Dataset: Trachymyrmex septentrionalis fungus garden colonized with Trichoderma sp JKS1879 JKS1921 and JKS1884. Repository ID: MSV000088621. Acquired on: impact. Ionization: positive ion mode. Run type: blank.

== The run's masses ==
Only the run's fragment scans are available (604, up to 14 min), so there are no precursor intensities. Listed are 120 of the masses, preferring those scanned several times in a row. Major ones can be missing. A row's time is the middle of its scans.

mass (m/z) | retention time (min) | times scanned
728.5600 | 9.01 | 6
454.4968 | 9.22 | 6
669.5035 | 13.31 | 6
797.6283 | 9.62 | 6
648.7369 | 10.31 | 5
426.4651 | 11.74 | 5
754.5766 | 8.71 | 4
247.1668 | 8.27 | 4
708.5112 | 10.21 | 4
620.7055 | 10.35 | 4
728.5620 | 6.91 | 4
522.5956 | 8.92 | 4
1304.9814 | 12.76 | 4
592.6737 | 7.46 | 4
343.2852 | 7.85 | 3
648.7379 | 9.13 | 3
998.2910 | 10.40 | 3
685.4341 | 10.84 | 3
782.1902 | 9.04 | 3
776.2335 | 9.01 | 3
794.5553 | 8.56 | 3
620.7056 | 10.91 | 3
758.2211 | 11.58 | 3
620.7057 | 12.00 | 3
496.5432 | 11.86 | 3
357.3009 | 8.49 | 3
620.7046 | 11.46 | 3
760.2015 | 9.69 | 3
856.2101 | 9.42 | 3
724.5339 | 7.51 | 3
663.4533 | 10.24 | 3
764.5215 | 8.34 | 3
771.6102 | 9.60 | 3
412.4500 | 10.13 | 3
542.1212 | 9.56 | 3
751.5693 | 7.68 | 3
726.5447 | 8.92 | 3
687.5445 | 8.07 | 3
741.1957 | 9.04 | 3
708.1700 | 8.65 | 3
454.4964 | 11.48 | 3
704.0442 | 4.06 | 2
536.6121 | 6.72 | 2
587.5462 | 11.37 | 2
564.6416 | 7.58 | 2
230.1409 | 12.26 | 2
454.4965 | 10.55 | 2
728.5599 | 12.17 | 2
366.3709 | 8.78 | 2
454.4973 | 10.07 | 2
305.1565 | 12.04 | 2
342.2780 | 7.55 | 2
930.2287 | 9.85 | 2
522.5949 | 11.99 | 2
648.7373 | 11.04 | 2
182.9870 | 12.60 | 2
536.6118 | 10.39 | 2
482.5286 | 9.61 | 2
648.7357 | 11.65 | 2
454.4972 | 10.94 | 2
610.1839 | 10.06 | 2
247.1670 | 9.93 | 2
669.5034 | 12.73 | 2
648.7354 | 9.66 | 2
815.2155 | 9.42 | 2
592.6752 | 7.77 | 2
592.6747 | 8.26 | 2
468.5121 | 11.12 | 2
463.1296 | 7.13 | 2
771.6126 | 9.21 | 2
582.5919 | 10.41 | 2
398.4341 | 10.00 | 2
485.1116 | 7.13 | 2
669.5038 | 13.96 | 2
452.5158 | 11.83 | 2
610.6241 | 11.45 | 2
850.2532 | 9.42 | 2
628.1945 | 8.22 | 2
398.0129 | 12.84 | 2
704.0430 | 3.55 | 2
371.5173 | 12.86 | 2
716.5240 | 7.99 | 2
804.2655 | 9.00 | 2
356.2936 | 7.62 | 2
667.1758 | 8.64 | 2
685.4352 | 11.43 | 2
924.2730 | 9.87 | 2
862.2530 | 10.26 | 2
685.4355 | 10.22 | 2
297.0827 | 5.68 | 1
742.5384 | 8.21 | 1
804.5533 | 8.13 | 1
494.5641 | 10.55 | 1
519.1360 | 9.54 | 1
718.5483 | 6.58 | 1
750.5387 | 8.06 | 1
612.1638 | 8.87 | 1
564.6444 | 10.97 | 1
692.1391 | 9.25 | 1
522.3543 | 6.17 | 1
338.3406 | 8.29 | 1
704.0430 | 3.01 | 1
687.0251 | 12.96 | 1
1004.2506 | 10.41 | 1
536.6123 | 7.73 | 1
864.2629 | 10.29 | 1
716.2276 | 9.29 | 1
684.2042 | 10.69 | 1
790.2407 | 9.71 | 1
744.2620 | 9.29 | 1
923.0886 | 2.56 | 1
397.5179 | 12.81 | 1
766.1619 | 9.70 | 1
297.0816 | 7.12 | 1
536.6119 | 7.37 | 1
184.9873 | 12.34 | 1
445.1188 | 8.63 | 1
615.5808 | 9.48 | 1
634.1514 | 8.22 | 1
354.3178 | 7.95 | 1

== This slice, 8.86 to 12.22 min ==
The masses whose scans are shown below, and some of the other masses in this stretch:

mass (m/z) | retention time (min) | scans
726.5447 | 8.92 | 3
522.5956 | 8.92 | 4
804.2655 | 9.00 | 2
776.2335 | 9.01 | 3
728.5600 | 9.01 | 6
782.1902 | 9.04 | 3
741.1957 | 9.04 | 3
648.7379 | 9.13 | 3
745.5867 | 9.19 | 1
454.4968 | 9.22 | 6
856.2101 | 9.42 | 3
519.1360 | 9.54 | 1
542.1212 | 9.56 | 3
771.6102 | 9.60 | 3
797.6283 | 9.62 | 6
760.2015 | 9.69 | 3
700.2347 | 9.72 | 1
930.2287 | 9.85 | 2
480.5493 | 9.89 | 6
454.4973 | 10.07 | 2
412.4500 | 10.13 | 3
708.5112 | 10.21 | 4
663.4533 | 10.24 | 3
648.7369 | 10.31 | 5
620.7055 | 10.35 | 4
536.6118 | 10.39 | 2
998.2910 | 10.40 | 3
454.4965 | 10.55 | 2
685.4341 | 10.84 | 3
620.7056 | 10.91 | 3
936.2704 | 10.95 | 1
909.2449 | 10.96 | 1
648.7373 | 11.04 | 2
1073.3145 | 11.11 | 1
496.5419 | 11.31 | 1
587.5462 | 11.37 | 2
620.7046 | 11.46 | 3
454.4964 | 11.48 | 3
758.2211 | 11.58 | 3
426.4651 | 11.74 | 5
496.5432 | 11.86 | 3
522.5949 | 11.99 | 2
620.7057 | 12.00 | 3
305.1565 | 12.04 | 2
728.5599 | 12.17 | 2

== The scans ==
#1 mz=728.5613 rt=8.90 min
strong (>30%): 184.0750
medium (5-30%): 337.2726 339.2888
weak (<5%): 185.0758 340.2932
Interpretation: Ion formula C41H79NO7P+; adduct and structure open. Class: Glycerophospholipids.
Assigned peaks: m/z 184.0750 C5H15NO4P+ | m/z 339.2888 C21H39O3+

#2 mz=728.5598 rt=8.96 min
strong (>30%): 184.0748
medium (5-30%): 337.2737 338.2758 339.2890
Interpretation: Ion formula C41H79NO7P+; adduct and structure open. Class: Glycerophospholipids.
Assigned peaks: m/z 184.0748 C5H15NO4P+ | m/z 337.2737 C21H37O3+ | m/z 339.2890 C21H39O3+

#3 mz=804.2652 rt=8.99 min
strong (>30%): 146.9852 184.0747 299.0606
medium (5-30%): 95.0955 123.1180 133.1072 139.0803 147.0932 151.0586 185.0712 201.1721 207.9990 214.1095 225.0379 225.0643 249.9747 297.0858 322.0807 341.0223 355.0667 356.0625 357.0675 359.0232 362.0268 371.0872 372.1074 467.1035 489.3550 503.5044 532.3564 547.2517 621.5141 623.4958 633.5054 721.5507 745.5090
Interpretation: Reads as siloxane background ion. A better scan would help confirm this.

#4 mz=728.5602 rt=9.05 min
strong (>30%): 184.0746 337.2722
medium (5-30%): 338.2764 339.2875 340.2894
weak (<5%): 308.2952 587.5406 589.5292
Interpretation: Ion formula C41H79NO7P+; adduct and structure open. Class: Glycerophospholipids.
Assigned peaks: m/z 184.0746 C5H15NO4P+ | m/z 308.2952 C20H38NO+ | m/z 587.5406 C39H71O3+ loss of C2H8NO4P

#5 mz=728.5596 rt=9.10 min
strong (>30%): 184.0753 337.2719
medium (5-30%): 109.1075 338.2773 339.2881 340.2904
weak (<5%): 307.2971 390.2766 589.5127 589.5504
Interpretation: Ion formula C41H79NO7P+; adduct and structure open. Class: Glycerophospholipids.
Assigned peaks: m/z 390.2766 C20H41NO4P+

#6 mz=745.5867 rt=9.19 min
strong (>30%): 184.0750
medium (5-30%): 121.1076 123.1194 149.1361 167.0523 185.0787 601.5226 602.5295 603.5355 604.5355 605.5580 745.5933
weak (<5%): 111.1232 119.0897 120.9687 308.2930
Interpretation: Probably SM 36:2;O3, C41H81N2O7P, as [M+H]+.
Assigned peaks: m/z 120.9687 C2H2O4P+ | m/z 184.0750 C5H15NO4P+ | m/z 602.5295 C35H73NO4P+ loss of C6H9NO3 | m/z 604.5355 C38H70NO4+ | m/z 745.5933 C41H82N2O7P+ precursor

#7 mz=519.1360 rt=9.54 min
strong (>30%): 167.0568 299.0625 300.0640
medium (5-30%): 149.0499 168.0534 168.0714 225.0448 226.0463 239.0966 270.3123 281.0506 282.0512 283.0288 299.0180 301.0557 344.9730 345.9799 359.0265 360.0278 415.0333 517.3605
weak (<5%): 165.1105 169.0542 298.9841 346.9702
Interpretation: Reads as siloxane background ion.

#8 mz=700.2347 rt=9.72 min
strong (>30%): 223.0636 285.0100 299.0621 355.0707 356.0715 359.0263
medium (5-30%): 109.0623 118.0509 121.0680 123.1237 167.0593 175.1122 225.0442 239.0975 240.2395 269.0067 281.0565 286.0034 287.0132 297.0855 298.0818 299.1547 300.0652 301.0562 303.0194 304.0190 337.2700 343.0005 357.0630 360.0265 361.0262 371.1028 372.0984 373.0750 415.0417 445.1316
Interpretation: Reads as siloxane background ion.

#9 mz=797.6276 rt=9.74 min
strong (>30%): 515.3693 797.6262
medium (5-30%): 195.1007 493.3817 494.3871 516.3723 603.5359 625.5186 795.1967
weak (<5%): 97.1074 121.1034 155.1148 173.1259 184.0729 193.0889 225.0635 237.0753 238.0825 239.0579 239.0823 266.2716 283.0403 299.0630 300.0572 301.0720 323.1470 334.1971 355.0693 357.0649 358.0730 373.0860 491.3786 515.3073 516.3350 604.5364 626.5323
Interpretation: Ion formula probably C48H86NaO7+. A better scan would help confirm this.

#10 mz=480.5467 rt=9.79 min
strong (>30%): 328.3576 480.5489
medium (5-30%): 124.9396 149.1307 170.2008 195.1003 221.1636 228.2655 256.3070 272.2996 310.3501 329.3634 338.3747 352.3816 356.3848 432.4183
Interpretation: Ion formula probably C33H70N+. A better scan would help confirm this.

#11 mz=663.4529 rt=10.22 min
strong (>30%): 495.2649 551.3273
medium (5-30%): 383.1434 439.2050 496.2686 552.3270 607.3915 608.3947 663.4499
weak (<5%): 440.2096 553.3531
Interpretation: Putatively Tris(2,4-di-tert-butylphenyl)phosphate (C42H63O4P, [M+H]+): CC(C)(C)c1ccc(OP(=O)(Oc2ccc(C(C)(C)C)cc2C(C)(C)C)Oc2ccc(C(C)(C)C)cc2C(C)(C)C)c(C(C)(C)C)c1. Class: Organic phosphoric acids and derivatives.
Assigned peaks: m/z 383.1434 C22H24O4P+ | m/z 439.2050 C26H32O4P+ | m/z 495.2649 C30H40O4P+ loss of C12H24 | m/z 551.3273 C34H48O4P+ loss of C8H16 | m/z 607.3915 C38H56O4P+ loss of C4H8

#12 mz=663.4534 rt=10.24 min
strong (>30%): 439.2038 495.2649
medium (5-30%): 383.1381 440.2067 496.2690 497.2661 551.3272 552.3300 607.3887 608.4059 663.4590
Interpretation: Putatively Tris(2,4-di-tert-butylphenyl)phosphate (C42H63O4P, [M+H]+): O(c1ccc(C(C)(C)C)cc1C(C)(C)C)P(=O)(Oc1ccc(C(C)(C)C)cc1C(C)(C)C)Oc1ccc(C(C)(C)C)cc1C(C)(C)C. Compound class: Organic acids and derivatives / Organic phosphoric acids and derivatives.
Assigned peaks: m/z 439.2038 C26H32O4P+ | m/z 495.2649 C30H40O4P+ loss of C12H24 | m/z 551.3272 C34H48O4P+ loss of C8H16 | m/z 663.4590 C42H64O4P+ precursor

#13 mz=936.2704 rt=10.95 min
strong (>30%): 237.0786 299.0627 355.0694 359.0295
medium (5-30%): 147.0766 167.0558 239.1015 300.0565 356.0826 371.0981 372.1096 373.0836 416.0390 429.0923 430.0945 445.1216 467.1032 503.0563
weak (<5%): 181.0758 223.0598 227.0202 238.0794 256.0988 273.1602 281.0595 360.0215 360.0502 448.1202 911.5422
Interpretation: Reads as siloxane background ion.

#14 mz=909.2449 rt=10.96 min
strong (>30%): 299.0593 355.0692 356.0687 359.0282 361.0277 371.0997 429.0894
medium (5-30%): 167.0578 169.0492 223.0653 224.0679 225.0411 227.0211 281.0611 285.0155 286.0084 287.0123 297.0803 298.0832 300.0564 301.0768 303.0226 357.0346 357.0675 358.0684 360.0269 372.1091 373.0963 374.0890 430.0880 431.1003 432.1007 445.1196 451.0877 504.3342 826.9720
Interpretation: Reads as siloxane background ion.

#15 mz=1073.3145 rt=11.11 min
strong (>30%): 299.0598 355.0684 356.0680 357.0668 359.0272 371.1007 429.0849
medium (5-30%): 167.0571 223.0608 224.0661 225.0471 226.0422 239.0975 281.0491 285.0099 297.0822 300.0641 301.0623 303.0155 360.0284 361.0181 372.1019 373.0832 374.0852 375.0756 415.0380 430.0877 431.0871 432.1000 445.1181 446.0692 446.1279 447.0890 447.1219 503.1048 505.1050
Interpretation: Reads as siloxane background ion.

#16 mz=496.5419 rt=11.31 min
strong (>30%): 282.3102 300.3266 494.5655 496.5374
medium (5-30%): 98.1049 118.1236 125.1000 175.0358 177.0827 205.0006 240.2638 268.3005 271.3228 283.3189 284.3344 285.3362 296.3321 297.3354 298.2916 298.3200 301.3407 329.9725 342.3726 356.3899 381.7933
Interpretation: Ion formula probably C33H70NO+. Some main peaks are unassigned, so the spectrum may be mixed.

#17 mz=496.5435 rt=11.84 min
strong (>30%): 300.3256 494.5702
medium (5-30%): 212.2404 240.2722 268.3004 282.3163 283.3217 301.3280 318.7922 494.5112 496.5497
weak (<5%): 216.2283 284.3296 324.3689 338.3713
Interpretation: Ion formula C33H70NO+; adduct and structure open.
Assigned peaks: m/z 268.3004 C18H38N+ | m/z 282.3163 C19H40N+ | m/z 300.3256 C19H42NO+ loss of C14H28 | m/z 496.5497 C33H70NO+ precursor

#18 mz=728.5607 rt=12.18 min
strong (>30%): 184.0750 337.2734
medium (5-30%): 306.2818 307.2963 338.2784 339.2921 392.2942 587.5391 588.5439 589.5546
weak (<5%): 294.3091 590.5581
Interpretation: Ion formula C41H79NO7P+; adduct and structure open. Class: Glycerophospholipids.
Assigned peaks: m/z 184.0750 C5H15NO4P+ | m/z 306.2818 C20H36NO+ | m/z 337.2734 C21H37O3+ | m/z 339.2921 C21H39O3+ | m/z 587.5391 C39H71O3+ loss of C2H8NO4P

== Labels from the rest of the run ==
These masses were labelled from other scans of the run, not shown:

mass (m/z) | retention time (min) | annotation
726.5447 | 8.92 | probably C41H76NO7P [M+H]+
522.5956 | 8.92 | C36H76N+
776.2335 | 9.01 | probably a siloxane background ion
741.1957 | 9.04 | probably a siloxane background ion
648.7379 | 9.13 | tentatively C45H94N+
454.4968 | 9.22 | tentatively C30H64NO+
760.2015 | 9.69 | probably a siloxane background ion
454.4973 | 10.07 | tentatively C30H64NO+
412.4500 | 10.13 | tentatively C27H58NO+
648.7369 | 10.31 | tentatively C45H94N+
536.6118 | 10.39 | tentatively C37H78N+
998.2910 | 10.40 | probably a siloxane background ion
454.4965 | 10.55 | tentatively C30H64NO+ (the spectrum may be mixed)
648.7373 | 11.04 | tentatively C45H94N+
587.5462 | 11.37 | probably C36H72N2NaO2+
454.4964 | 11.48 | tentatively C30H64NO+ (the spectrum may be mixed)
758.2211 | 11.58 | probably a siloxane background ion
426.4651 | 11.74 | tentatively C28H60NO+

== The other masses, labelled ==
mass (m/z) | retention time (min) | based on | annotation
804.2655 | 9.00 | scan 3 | probably a siloxane background ion
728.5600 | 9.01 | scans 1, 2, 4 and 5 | C41H79NO7P+
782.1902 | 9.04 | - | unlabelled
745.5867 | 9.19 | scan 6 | likely SM 36:2;O3, C41H81N2O7P [M+H]+
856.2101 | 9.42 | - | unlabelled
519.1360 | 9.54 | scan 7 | probably a siloxane background ion
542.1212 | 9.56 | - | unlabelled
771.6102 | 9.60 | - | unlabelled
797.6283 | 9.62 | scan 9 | tentatively C48H86NaO7+
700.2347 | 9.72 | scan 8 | probably a siloxane background ion
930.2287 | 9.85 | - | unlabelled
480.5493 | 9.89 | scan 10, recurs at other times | tentatively C33H70N+ (perhaps background, or a peak's tail)
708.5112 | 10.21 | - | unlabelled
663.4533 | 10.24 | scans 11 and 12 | putatively Tris(2,4-di-tert-butylphenyl)phosphate, C42H63O4P [M+H]+, usually a lab contaminant
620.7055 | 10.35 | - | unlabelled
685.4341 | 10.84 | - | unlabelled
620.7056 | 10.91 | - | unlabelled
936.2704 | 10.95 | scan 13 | probably a siloxane background ion
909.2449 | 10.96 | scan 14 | probably a siloxane background ion
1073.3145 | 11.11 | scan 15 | probably a siloxane background ion
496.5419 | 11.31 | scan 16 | tentatively C33H70NO+ (the spectrum may be mixed)
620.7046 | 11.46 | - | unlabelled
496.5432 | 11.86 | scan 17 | C33H70NO+
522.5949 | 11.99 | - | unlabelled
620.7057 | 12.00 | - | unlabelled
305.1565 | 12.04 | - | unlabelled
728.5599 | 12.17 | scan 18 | C41H79NO7P+